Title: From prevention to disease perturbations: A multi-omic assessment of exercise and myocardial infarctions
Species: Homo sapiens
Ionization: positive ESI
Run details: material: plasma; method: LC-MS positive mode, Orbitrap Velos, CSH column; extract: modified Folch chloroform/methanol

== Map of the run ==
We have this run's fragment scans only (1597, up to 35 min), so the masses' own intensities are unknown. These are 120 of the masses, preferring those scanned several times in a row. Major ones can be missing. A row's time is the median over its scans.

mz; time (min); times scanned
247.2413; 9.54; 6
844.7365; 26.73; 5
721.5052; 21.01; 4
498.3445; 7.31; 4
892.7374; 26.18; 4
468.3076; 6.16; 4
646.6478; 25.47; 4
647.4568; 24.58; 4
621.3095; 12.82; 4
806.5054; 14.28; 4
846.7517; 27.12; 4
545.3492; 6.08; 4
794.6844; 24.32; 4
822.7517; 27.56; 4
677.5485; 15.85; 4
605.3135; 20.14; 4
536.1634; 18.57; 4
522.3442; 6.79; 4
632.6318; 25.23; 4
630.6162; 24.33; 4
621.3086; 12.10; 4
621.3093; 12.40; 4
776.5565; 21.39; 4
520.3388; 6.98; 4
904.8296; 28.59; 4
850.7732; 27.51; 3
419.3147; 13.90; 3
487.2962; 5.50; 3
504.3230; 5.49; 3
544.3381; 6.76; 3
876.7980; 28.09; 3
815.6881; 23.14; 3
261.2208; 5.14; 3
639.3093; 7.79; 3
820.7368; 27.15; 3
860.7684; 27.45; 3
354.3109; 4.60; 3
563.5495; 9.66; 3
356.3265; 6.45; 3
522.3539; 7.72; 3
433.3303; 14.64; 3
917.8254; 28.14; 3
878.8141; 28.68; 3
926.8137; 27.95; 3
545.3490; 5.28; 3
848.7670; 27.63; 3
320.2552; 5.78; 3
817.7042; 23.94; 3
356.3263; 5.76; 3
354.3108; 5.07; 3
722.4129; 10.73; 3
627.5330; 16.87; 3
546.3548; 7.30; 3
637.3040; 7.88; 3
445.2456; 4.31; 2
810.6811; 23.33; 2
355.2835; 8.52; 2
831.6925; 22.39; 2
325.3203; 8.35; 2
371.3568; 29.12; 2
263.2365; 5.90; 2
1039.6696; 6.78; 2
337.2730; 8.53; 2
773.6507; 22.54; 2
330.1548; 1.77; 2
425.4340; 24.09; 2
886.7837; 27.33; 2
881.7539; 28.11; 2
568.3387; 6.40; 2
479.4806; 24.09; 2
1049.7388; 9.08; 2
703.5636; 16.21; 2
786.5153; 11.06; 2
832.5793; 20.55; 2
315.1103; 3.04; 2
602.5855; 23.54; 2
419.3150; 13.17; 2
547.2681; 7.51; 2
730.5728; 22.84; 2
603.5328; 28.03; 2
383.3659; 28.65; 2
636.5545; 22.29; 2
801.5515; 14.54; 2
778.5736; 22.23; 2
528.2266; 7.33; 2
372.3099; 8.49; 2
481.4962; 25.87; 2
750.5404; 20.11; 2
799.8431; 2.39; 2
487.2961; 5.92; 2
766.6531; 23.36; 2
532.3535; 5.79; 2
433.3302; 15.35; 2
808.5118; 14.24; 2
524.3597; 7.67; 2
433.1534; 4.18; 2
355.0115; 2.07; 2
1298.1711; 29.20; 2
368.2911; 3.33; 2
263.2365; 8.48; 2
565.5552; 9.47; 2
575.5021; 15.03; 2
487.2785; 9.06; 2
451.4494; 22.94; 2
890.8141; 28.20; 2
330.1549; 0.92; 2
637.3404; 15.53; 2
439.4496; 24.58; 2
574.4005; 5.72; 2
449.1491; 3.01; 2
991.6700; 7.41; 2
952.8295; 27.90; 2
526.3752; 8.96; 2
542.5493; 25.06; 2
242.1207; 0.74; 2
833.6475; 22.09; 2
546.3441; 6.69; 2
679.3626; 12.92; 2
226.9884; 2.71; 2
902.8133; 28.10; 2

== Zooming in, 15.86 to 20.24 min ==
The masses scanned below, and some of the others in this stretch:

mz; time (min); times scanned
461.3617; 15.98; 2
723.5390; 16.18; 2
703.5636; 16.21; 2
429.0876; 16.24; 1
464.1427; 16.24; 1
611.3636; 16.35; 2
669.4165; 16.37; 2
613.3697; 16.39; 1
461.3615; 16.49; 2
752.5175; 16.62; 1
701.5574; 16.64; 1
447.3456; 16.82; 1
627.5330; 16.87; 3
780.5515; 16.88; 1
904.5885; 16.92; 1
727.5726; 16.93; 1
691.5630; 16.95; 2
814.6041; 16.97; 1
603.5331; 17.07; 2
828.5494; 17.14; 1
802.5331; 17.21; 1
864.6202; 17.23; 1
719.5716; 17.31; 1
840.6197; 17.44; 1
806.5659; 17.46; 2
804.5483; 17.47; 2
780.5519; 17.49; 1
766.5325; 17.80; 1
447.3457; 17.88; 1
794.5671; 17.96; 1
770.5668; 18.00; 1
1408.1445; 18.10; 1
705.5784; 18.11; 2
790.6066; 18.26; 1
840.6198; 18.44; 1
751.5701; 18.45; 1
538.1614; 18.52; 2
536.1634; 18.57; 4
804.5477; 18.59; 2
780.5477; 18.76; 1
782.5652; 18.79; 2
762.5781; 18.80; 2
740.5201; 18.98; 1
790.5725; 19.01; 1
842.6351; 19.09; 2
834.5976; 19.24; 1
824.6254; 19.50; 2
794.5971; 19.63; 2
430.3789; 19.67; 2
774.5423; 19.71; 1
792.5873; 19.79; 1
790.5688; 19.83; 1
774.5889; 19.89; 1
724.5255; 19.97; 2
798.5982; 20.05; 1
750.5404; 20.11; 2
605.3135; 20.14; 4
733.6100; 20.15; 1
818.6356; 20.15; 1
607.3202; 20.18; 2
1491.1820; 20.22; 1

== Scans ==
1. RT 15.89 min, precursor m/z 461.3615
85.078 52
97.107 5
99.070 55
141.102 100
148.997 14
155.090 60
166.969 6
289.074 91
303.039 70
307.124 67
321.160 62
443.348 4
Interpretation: The ion is C29H49O4+. This scan alone may not settle the call. Much of the strong signal is not assigned to this ion.

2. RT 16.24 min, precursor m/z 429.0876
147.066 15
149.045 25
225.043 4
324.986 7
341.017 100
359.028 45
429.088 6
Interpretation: Likely siloxane background ion.

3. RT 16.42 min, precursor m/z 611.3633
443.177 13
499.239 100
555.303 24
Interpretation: Best ion formula, uncertain: C40H52O3P+. Class: Benzene and substituted derivatives.
Peak formulas, by exact mass:
  555.303 C36H44O3P+
  499.239 C32H36O3P+
  443.177 C28H28O3P+
Ranked candidates for C40H51O3P [M+H]+:
  CC(C)(C)c1ccc(OP(Oc2ccc(-c3ccccc3)cc2)Oc2ccc(C(C)(C)C)cc2C(C)(C)C)c(C(C)(C)C)c1 (in silico) (10%)
  something else (90%)

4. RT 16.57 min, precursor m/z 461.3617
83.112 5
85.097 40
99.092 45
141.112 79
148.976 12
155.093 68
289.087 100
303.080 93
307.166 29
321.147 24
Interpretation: The ion is C29H49O4+. This scan alone may not settle the call. Much of the strong signal is not assigned to this ion.

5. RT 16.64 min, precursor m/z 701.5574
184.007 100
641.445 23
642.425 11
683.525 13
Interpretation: Likely the lipid SM 34:2;O2 (C39H77N2O6P, [M+H]+). This scan alone may not settle the call.
Peak formulas, by exact mass:
  683.525 C39H74NO6P+•

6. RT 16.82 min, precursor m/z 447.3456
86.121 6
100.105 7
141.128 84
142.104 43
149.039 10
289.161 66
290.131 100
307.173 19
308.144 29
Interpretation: Best ion formula, uncertain: C28H47O4+. This scan alone may not settle the call. Much of the strong signal is not assigned to this ion.

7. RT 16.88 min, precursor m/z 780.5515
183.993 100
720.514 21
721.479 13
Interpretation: Best ion formula, uncertain: C44H79NO8P+.

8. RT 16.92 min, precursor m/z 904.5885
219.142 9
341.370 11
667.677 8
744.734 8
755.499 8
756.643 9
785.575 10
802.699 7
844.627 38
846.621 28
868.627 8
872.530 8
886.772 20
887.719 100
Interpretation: Best ion formula, uncertain: C47H87NO13P+. Much of the strong signal is not assigned to this ion.

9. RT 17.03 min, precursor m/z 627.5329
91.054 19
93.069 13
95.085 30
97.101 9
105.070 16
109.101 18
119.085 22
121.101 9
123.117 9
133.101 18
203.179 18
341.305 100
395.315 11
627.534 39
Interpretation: Best ion formula, uncertain: C41H71O4+.
Peak formulas, by exact mass:
  627.534 C41H71O4+ (precursor)
  395.315 C24H43O4+
  341.305 C21H41O3+
  203.179 C15H23+
  133.101 C10H13+
  123.117 C9H15+
  121.101 C9H13+
  119.085 C9H11+
  109.101 C8H13+
  105.070 C8H9+
  97.101 C7H13+
  95.085 C7H11+
  93.069 C7H9+
  91.054 C7H7+

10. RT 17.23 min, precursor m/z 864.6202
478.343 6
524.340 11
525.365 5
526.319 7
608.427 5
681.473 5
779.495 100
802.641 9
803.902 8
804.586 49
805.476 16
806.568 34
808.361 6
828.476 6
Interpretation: Best ion formula, uncertain: C46H90NO11S+. This scan alone may not settle the call. Much of the strong signal is not assigned to this ion.

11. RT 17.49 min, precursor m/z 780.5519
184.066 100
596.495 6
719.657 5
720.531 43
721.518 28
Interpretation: Best ion formula, uncertain: C44H79NO8P+. This scan alone may not settle the call.

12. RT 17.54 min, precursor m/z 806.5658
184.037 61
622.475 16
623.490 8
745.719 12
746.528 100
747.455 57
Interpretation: Best ion formula, uncertain: C46H81NO8P+. This scan alone may not settle the call.

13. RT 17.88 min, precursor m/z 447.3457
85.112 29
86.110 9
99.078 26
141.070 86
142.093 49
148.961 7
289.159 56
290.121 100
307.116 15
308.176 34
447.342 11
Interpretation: Best ion formula, uncertain: C28H47O4+. This scan alone may not settle the call. Much of the strong signal is not assigned to this ion.

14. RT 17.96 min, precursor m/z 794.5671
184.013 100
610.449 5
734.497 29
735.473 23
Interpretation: Best ion formula, uncertain: C45H81NO8P+. Class: Glycerophospholipids. This scan alone may not settle the call.

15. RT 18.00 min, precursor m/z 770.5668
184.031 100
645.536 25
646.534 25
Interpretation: Likely formula C43H80NO8P ([M+H]+, ion C43H81NO8P+). Class: Glycerophospholipids.
Peak formulas, by exact mass:
  646.534 C40H73NO3P+
  645.536 C41H74O3P+

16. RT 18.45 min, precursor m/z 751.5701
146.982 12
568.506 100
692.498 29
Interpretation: Lipid SM 36:2;O2 (C41H81N2O6P, [M+Na]+); chains and positions are not fixed.
Peak formulas, by exact mass:
  692.498 C38H72NNaO6P+
  568.506 C36H67NNaO2+
  146.982 C2H5NaO4P+

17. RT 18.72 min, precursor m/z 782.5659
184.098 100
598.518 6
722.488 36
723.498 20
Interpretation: A weak lead: PC 36:4, C44H81NO8P, [M]+.
Peak formulas, by exact mass:
  723.498 C41H72O8P+
  722.488 C41H71O8P+•
  598.518 C39H68NO3+
  184.098 C9H14NO3+

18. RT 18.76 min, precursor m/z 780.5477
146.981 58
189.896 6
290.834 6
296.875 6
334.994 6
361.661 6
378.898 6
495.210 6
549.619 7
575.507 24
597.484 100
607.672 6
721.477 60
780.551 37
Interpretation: Likely formula C42H80NO8P ([M+Na]+, ion C42H80NNaO8P+). Class: Glycerophospholipids.
Peak formulas, by exact mass:
  780.551 C42H80NNaO8P+ (precursor)
  721.477 C39H71NaO8P+
  575.507 C40H65NO+•
  146.981 C2H5NaO4P+

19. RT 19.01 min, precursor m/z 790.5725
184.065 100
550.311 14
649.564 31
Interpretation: Best ion formula, uncertain: C46H81NO7P+. Class: Glycerophospholipids.

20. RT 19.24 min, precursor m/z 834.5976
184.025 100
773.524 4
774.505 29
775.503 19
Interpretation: Best ion formula, uncertain: C48H85NO8P+.

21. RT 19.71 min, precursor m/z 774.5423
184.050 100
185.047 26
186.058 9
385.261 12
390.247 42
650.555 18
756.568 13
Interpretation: Best ion formula, uncertain: C45H77NO7P+. This scan alone may not settle the call.
Peak formulas, by exact mass:
  385.261 C24H35NO3+•
  185.047 C11H7NO2+•

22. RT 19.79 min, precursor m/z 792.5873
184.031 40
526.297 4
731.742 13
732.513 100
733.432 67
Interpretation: Best ion formula, uncertain: C46H83NO7P+. This scan alone may not settle the call.

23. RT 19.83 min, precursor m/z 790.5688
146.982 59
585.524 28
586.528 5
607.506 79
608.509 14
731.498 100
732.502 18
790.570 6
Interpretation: Likely formula C44H82NO7P ([M+Na]+, ion C44H82NNaO7P+). Class: Glycerophospholipids.
Peak formulas, by exact mass:
  790.570 C44H82NNaO7P+ (precursor)
  731.498 C41H73NaO7P+
  146.982 C2H5NaO4P+

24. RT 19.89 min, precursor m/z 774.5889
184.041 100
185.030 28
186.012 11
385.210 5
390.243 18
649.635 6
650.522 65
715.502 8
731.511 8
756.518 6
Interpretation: Best ion formula, uncertain: C46H80NO8+. This scan alone may not settle the call.

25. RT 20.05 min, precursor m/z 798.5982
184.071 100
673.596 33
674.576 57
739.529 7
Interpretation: Best ion formula, uncertain: C45H85NO8P+.

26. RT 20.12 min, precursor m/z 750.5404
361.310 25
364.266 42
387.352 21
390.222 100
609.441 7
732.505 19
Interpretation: Best ion formula, uncertain: C43H77NO7P+.

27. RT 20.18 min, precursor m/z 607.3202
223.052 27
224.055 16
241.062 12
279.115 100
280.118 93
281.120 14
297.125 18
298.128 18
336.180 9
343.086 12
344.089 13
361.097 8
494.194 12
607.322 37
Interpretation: Best ion formula, uncertain: C33H51O6P2+. What was isolated is the M+2 isotope of that ion.

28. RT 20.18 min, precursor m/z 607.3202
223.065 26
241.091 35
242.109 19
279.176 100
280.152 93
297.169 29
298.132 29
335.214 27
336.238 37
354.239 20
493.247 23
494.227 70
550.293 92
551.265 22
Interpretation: Best ion formula, uncertain: C33H51O6P2+. What was isolated is the M+2 isotope of that ion.

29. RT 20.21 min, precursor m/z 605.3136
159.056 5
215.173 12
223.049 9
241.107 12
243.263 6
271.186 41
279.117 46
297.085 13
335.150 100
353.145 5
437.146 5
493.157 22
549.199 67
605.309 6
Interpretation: The ion is C33H51O6P2+. This scan alone may not settle the call.

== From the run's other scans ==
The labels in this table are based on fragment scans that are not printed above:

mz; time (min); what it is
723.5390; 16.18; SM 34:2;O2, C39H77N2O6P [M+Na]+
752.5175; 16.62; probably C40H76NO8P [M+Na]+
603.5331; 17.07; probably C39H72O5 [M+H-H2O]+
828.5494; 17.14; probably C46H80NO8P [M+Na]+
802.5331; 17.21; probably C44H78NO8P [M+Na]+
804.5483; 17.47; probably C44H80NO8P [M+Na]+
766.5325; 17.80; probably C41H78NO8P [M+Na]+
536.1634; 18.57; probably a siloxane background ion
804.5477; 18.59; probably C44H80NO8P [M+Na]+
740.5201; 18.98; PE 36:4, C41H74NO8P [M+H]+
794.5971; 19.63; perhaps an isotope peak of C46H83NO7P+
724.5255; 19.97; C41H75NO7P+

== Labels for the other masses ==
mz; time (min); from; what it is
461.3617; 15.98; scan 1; probably C29H49O4+ (the spectrum may be mixed)
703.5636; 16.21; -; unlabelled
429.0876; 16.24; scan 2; probably a siloxane background ion
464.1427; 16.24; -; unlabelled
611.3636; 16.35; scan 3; tentatively C40H52O3P+
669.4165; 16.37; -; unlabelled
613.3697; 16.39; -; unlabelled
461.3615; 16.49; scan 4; probably C29H49O4+ (the spectrum may be mixed)
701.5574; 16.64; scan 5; likely SM 34:2;O2, C39H77N2O6P [M+H]+
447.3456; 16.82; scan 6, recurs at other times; tentatively C28H47O4+ (the spectrum may be mixed) (perhaps background, or a peak's tail)
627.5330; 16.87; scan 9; tentatively C41H71O4+
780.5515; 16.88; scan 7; tentatively C44H79NO8P+
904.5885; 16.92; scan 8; tentatively C47H87NO13P+ (the spectrum may be mixed)
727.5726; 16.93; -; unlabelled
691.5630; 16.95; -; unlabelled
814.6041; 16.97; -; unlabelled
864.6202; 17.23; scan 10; tentatively C46H90NO11S+ (the spectrum may be mixed)
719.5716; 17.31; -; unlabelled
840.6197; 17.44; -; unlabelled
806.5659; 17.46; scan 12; tentatively C46H81NO8P+
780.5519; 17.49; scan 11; tentatively C44H79NO8P+
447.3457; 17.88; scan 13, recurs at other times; tentatively C28H47O4+ (the spectrum may be mixed) (perhaps background, or a peak's tail)
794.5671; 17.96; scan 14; tentatively C45H81NO8P+
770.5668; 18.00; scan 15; probably C43H80NO8P [M+H]+
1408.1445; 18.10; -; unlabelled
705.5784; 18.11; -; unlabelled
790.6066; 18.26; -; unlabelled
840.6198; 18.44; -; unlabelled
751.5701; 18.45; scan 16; SM 36:2;O2, C41H81N2O6P [M+Na]+
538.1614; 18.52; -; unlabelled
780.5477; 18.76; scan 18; probably C42H80NO8P [M+Na]+
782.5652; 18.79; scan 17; tentatively PC 36:4, C44H81NO8P [M]+
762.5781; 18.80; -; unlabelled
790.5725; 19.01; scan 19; tentatively C46H81NO7P+
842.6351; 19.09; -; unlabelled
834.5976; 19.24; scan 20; tentatively C48H85NO8P+
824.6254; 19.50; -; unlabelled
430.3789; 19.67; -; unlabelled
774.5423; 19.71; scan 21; tentatively C45H77NO7P+
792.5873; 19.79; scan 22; tentatively C46H83NO7P+
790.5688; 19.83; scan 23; probably C44H82NO7P [M+Na]+
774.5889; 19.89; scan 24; tentatively C46H80NO8+
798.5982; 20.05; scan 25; tentatively C45H85NO8P+
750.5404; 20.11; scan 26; tentatively C43H77NO7P+
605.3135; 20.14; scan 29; probably C33H51O6P2+
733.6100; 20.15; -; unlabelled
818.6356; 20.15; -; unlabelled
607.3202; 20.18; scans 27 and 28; perhaps an isotope peak of C33H51O6P2+
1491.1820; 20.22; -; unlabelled